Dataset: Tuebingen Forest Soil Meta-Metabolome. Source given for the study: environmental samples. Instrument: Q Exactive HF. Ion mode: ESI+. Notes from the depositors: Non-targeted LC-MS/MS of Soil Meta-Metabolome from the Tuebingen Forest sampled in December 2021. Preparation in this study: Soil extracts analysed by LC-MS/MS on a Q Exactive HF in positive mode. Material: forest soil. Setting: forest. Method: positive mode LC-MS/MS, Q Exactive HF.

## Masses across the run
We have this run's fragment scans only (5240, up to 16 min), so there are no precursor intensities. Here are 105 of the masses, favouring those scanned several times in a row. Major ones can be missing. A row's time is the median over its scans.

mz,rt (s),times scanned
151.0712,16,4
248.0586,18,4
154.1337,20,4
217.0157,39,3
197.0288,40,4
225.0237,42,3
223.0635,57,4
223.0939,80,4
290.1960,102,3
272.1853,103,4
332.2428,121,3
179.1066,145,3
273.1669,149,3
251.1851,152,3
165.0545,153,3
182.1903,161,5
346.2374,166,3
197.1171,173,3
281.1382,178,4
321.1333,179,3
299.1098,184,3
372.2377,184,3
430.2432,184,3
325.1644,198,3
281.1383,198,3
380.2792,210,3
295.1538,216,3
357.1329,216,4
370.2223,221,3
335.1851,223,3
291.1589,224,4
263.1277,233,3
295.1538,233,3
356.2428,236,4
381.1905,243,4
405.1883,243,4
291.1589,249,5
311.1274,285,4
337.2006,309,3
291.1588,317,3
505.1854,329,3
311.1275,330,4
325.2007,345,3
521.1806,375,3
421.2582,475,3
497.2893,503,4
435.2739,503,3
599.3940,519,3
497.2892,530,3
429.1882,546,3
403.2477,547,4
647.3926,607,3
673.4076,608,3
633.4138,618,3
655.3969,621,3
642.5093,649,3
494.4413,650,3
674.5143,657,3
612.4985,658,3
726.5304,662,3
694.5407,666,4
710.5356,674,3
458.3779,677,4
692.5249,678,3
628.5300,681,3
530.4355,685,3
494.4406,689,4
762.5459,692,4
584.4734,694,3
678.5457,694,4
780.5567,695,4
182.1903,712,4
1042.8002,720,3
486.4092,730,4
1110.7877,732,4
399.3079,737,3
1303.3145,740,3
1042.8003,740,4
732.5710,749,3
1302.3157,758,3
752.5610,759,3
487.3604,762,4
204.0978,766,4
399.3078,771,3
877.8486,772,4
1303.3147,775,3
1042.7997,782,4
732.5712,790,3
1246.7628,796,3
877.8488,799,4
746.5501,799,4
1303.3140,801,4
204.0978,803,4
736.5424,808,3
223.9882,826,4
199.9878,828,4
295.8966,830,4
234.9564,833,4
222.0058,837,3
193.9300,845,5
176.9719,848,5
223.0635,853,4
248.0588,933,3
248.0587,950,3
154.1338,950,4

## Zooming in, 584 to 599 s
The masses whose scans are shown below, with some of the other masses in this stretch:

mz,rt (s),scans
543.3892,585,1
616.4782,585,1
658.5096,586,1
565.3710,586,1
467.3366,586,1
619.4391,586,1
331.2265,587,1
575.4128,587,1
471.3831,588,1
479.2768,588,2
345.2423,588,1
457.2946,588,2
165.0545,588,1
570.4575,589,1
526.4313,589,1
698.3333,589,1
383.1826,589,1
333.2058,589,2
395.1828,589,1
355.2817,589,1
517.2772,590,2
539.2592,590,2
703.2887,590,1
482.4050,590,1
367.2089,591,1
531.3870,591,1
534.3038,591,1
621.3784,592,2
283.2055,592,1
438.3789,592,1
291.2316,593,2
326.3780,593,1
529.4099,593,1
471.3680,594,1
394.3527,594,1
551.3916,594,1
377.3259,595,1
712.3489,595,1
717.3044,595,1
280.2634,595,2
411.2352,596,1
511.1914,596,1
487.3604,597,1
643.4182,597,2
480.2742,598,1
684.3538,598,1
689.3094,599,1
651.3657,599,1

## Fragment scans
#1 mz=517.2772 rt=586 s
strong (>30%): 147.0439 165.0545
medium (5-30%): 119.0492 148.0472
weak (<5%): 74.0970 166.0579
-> Ion formula probably C27H42NaO8+. This ion alone may not settle the call. Estimated probability 0.55.
Peak formulas, by exact mass: 165.0545: C9H9O3+; 147.0439: C9H7O2+; 119.0492: C8H7O+

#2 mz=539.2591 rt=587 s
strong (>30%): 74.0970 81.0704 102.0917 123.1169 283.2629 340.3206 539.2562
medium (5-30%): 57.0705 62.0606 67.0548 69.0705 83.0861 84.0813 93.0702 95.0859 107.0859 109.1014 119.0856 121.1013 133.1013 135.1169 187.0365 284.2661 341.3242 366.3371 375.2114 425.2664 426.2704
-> Small ions: 123.1169 C9H15+, 119.0856 C9H11+, 109.1014 C8H13+, 107.0859 C8H11+, 102.0917 C5H12NO+, 95.0859 C7H11+, 93.0702 C7H9+, 84.0813 C5H10N+, 81.0704 C6H9+.

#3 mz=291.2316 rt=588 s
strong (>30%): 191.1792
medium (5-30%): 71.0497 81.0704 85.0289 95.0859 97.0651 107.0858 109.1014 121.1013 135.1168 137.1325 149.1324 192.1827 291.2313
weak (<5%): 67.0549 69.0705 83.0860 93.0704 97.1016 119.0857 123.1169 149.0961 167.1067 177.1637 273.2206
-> Ion formula C19H31O2+; adduct and structure open. Estimated probability 0.99.
Peak formulas, by exact mass: 291.2313: precursor; 191.1792: C14H23+ (C5H8O2 lost); 149.1324: C11H17+ (C8H14O2 lost); 137.1325: C10H17+ (C9H14O2 lost); 109.1014: C8H13+ (C11H18O2 lost); 107.0858: C8H11+ (C11H20O2 lost); 97.0651: C6H9O+ (C13H22O lost); 95.0859: C7H11+ (C12H20O2 lost); 85.0289: C4H5O2+; 81.0704: C6H9+; 71.0497: C4H7O+; 69.0705: C5H9+

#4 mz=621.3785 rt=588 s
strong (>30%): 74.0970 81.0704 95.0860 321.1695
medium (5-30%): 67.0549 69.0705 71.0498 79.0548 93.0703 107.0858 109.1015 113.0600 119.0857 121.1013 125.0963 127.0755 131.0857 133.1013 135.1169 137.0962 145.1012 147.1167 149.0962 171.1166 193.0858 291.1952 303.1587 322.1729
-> Small ions: 137.0962 C9H13O+, 127.0755 C7H11O2+, 125.0963 C8H13O+, 119.0857 C9H11+, 113.0600 C6H9O2+, 109.1015 C8H13+, 107.0858 C8H11+, 95.0860 C7H11+, 93.0703 C7H9+, 81.0704 C6H9+, 79.0548 C6H7+.

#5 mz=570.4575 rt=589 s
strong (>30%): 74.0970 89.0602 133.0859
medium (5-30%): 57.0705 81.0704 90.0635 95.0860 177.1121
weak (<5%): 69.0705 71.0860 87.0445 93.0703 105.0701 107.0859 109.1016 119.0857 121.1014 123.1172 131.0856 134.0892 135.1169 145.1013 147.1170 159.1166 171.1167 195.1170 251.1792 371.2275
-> Ion formula probably C29H64NO9+. Estimated probability 0.83.
Peak formulas, by exact mass: 177.1121: C8H17O4+; 119.0857: C9H11+; 109.1016: C8H13+; 107.0859: C8H11+; 95.0860: C7H11+; 89.0602: C4H9O2+; 87.0445: C4H7O2+; 81.0704: C6H9+; 57.0705: C4H9+

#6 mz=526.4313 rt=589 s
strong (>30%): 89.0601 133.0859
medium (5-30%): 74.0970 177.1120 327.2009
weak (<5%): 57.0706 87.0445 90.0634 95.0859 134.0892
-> Ion formula probably C27H60NO8+. Estimated probability 0.62. Class: Organooxygen compounds.
Possible structures for C27H56O8 [M+NH4]+ (probability): CCCCCCCCCCCCCOCCOCCOCCOCCOCCOCCOCCO: 24%; CC(C)CCCCCCCCCCOCCOCCOCCOCCOCCOCCOCCO: 3%; CCCCCCCCCCCC(C)OCCOCCOCCOCCOCCOCCOCCO (in silico): 3%; other: 70%
Peak formulas, by exact mass: 327.2009: C14H31O8+ (C13H29N lost)

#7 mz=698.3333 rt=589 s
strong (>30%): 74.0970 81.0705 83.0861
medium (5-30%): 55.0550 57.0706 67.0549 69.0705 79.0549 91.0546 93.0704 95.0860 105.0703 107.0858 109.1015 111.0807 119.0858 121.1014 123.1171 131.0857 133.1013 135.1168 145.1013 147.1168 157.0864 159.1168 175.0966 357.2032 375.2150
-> Small ions: 123.1171 C9H15+, 119.0858 C9H11+, 111.0807 C7H11O+, 109.1015 C8H13+, 107.0858 C8H11+, 105.0703 C8H9+, 95.0860 C7H11+, 93.0704 C7H9+, 91.0546 C7H7+.

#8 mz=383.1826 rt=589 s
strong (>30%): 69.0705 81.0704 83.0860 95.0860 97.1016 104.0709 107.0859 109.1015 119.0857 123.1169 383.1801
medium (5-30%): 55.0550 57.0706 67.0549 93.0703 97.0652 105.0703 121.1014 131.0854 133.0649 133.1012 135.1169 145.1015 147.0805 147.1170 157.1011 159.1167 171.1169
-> Small ions: 123.1169 C9H15+, 119.0857 C9H11+, 109.1015 C8H13+, 107.0859 C8H11+, 105.0703 C8H9+, 104.0709 C4H10NO2+, 97.1016 C7H13+, 97.0652 C6H9O+, 95.0860 C7H11+, 93.0703 C7H9+, 83.0860 C6H11+, 81.0704 C6H9+.

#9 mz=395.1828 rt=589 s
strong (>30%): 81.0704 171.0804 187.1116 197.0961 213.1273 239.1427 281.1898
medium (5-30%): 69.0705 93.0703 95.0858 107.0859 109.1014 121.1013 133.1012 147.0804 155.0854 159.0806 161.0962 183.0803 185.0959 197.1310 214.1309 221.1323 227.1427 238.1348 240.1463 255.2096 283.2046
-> Likely formula C22H28O5 ([M+Na]+, ion C22H28NaO5+). A better scan would help confirm this. Estimated probability 0.73.
Peak formulas, by exact mass: 281.1898: C20H25O+ (C2H3NaO4 lost); 239.1427: C17H19O+ (C5H9NaO4 lost); 238.1348: C17H18O+•; 227.1427: C16H19O+ (C6H9NaO4 lost); 221.1323: C17H17+ (C5H11NaO5 lost); 213.1273: C15H17O+ (C7H11NaO4 lost); 197.0961: C14H13O+ (C8H15NaO4 lost); 187.1116: C13H15O+; 185.0959: C13H13O+; 183.0803: C13H11O+; 171.0804: C12H11O+; 161.0962: C11H13O+; 159.0806: C11H11O+; 155.0854: C12H11+; 109.1014: C8H13+; 107.0859: C8H11+; 95.0858: C7H11+; 93.0703: C7H9+; 81.0704: C6H9+; 69.0705: C5H9+

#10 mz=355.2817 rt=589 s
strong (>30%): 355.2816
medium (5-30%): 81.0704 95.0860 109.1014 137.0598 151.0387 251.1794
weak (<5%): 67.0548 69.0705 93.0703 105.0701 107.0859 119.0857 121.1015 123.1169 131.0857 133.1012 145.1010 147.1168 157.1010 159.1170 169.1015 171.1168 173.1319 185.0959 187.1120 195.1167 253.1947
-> Ion formula C19H40NaO4+; adduct and structure open. This ion alone may not settle the call.

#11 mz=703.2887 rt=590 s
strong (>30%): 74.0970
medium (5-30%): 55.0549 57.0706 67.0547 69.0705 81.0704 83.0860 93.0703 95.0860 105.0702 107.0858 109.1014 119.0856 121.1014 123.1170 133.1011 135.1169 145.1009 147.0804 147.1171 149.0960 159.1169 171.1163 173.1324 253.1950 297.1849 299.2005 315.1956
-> Small ions: 123.1170 C9H15+, 119.0856 C9H11+, 109.1014 C8H13+, 107.0858 C8H11+, 105.0702 C8H9+, 95.0860 C7H11+, 93.0703 C7H9+, 83.0860 C6H11+, 81.0704 C6H9+, 67.0547 C5H7+.

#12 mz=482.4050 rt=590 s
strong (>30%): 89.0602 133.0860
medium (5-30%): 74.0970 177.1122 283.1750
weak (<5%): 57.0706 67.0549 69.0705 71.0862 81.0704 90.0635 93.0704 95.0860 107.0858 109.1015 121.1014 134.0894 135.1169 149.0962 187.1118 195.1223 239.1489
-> Likely formula C25H52O7 ([M+NH4]+, ion C25H56NO7+). Estimated probability 0.91. Class: Organooxygen compounds.
Possible structures for C25H52O7 [M+NH4]+ (probability): CCCCCCCCCCCCCOCCOCCOCCOCCOCCOCCO: 21%; CCCCCCCCCCCC(C)OCCOCCOCCOCCOCCOCCO (in silico): 12%; CC(C)CCCCCCCCCCOCCOCCOCCOCCOCCOCCO: 3%; other: 64%
Peak formulas, by exact mass: 283.1750: C12H27O7+ (C13H29N lost); 187.1118: C13H15O+; 95.0860: C7H11+; 81.0704: C6H9+

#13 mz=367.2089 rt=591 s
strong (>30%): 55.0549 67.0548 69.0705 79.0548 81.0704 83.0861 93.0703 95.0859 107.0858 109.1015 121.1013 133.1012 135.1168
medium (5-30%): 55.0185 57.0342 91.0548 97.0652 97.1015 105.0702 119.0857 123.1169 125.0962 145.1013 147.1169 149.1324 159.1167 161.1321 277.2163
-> Likely formula C18H32O6 ([M+Na]+, ion C18H32NaO6+). Estimated probability 0.85.
Peak formulas, by exact mass: 161.1321: C12H17+; 149.1324: C11H17+; 125.0962: C8H13O+; 123.1169: C9H15+; 119.0857: C9H11+; 109.1015: C8H13+; 107.0858: C8H11+; 105.0702: C8H9+; 97.1015: C7H13+; 97.0652: C6H9O+; 95.0859: C7H11+; 93.0703: C7H9+; 91.0548: C7H7+; 83.0861: C6H11+; 81.0704: C6H9+; 79.0548: C6H7+; 69.0705: C5H9+; 67.0548: C5H7+; 57.0342: C3H5O+; 55.0549: C4H7+; 55.0185: C3H3O+

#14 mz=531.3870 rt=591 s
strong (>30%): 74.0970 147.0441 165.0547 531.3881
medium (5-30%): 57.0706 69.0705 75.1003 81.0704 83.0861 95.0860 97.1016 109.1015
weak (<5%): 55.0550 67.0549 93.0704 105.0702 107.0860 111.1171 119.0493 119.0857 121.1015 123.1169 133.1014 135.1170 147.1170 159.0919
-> Likely formula C27H56O8 ([M+Na]+, ion C27H56NaO8+). This ion alone may not settle the call. Estimated probability 0.86.
Peak formulas, by exact mass: 531.3881: precursor; 165.0547: C9H9O3+; 147.0441: C9H7O2+; 119.0493: C8H7O+; 109.1015: C8H13+; 97.1016: C7H13+; 95.0860: C7H11+; 83.0861: C6H11+; 81.0704: C6H9+; 69.0705: C5H9+; 57.0706: C4H9+

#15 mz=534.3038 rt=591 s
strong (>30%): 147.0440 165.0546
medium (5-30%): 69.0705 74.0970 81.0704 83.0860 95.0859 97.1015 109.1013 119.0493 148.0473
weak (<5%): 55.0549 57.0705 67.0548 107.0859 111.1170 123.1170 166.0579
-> Candidate ion formulas, none certain: C22H49NO11P+ 0.19; C27H45NNaO8+ 0.09. Small ions: 109.1013 C8H13+, 97.1015 C7H13+, 95.0859 C7H11+, 83.0860 C6H11+, 81.0704 C6H9+.

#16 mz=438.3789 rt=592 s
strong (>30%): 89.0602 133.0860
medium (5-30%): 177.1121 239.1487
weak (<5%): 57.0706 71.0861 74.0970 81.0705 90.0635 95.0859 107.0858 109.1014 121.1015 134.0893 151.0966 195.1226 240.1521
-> Likely formula C23H48O6 ([M+NH4]+, ion C23H52NO6+). Estimated probability 0.89.
Possible structures for C23H48O6 [M+NH4]+ (probability): 2-[2-[2-[2-(2-tridecoxyethoxy)ethoxy]ethoxy]ethoxy]ethanol, CCCCCCCCCCCCCOCCOCCOCCOCCOCCO: 13%; CCCCCCCCCCCC(C)OCCOCCOCCOCCOCCO (in silico): 8%; CCCCCCCC(CCCCC)OCCOCCOCCOCCOCCO: 3%; other: 76%
Peak formulas, by exact mass: 239.1487: C10H23O6+ (C13H29N lost); 151.0966: C6H15O4+

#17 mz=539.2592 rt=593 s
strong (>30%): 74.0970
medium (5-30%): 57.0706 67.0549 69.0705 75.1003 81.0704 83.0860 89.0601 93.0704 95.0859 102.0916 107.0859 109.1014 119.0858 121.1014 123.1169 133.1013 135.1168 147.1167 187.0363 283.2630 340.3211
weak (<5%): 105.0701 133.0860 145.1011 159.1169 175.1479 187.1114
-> Small ions: 123.1169 C9H15+, 119.0858 C9H11+, 109.1014 C8H13+, 107.0859 C8H11+, 102.0916 C5H12NO+, 95.0859 C7H11+, 93.0704 C7H9+, 89.0601 C4H9O2+, 83.0860 C6H11+.

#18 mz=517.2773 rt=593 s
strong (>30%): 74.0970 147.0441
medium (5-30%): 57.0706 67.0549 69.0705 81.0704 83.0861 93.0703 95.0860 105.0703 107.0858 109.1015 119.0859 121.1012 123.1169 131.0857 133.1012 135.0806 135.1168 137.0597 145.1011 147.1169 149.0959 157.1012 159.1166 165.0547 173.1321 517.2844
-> Small ions: 135.0806 C9H11O+, 123.1169 C9H15+, 119.0859 C9H11+, 109.1015 C8H13+, 107.0858 C8H11+, 105.0703 C8H9+, 95.0860 C7H11+, 93.0703 C7H9+, 83.0861 C6H11+, 81.0704 C6H9+.

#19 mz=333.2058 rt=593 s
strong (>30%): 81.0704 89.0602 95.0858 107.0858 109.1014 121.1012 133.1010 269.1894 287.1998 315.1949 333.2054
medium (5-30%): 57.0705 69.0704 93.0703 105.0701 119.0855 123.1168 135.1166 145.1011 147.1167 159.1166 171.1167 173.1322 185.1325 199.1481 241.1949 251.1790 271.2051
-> Likely formula C20H28O4 ([M+H]+, ion C20H29O4+). Estimated probability 0.80.
Peak formulas, by exact mass: 333.2054: precursor; 315.1949: C20H27O3+ (H2O lost); 271.2051: C19H27O+ (CH2O3 lost); 269.1894: C19H25O+ (CH2O2 + H2O lost); 251.1790: C19H23+; 241.1949: C18H25+ (C2H4O4 lost); 199.1481: C15H19+ (C5H10O4 lost); 185.1325: C14H17+ (C6H12O4 lost); 123.1168: C9H15+; 119.0855: C9H11+; 109.1014: C8H13+; 107.0858: C8H11+; 105.0701: C8H9+; 95.0858: C7H11+; 93.0703: C7H9+; 81.0704: C6H9+; 69.0704: C5H9+; 57.0705: C4H9+

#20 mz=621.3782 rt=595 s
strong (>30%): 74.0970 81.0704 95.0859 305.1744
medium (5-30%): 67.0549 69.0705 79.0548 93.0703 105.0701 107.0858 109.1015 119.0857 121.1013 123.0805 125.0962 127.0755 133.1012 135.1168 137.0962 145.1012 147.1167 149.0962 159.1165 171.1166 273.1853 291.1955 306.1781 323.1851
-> Small ions: 137.0962 C9H13O+, 127.0755 C7H11O2+, 125.0962 C8H13O+, 123.0805 C8H11O+, 119.0857 C9H11+, 109.1015 C8H13+, 107.0858 C8H11+, 105.0701 C8H9+, 95.0859 C7H11+, 93.0703 C7H9+, 81.0704 C6H9+, 79.0548 C6H7+.

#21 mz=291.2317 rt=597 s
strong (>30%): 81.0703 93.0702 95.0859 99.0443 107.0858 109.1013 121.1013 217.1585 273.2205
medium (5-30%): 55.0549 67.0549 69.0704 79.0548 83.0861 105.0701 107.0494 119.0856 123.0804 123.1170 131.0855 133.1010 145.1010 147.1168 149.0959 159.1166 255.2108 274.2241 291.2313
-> Likely formula C19H30O2 ([M+H]+, ion C19H31O2+). Estimated probability 0.84.
Peak formulas, by exact mass: 291.2313: precursor; 255.2108: C19H27+ (2 H2O lost); 217.1585: C15H21O+ (C4H10O lost); 123.1170: C9H15+ (C10H16O2 lost); 123.0804: C8H11O+ (C11H20O lost); 119.0856: C9H11+ (C10H20O2 lost); 109.1013: C8H13+ (C11H18O2 lost); 107.0858: C8H11+ (C11H20O2 lost); 107.0494: C7H7O+ (C12H24O lost); 105.0701: C8H9+ (C11H22O2 lost); 99.0443: C5H7O2+ (C14H24 lost); 95.0859: C7H11+ (C12H20O2 lost); 93.0702: C7H9+ (C12H22O2 lost); 83.0861: C6H11+; 81.0703: C6H9+; 79.0548: C6H7+; 69.0704: C5H9+; 67.0549: C5H7+; 55.0549: C4H7+

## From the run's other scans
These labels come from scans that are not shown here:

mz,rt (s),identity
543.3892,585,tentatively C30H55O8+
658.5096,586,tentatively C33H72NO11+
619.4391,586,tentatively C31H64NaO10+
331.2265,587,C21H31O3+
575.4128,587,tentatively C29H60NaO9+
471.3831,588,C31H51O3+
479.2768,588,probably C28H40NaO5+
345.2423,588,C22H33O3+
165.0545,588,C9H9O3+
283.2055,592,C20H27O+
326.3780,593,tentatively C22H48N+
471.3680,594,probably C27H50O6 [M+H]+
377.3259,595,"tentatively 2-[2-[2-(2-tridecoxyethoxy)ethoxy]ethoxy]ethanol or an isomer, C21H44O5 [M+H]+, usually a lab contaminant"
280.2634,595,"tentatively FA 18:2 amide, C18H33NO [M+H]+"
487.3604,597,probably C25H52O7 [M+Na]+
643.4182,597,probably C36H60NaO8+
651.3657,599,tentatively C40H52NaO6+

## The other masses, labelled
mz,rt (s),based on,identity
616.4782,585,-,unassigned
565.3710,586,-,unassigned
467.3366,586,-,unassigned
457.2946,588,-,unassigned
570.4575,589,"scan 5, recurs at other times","tentatively C29H64NO9+ (perhaps background, or a peak's tail)"
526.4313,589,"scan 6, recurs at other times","tentatively C27H60NO8+ (perhaps background, or a peak's tail)"
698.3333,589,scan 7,unassigned
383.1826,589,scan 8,unassigned
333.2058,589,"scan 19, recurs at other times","probably C20H28O4 [M+H]+ (perhaps background, or a peak's tail)"
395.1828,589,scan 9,probably C22H28O5 [M+Na]+
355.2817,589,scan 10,probably C19H40NaO4+
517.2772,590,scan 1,tentatively C27H42NaO8+
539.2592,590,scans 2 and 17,unassigned
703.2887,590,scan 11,unassigned
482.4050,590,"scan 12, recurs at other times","probably C25H52O7 [M+NH4]+ (perhaps background, or a peak's tail)"
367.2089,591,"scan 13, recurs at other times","probably C18H32O6 [M+Na]+ (perhaps background, or a peak's tail)"
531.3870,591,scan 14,probably C27H56O8 [M+Na]+
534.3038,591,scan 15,unassigned
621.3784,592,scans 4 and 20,unassigned
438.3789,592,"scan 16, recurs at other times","probably C23H48O6 [M+NH4]+ (perhaps background, or a peak's tail)"
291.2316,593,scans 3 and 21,probably C19H30O2 [M+H]+
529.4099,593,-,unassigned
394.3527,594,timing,"probably [M+NH4]+ of the molecule that gives 377.3259 (C21H44O5), usually a lab contaminant"
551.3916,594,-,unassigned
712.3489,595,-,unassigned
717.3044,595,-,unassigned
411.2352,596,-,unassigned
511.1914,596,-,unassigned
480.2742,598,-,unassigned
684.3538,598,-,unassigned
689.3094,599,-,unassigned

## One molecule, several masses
- At 595 s, 2 masses probably come from one molecule, tentatively 2-[2-[2-(2-tridecoxyethoxy)ethoxy]ethoxy]ethanol or an isomer (C21H44O5), usually a lab contaminant: 377.3259 [M+H]+ and 394.3527 [M+NH4]+.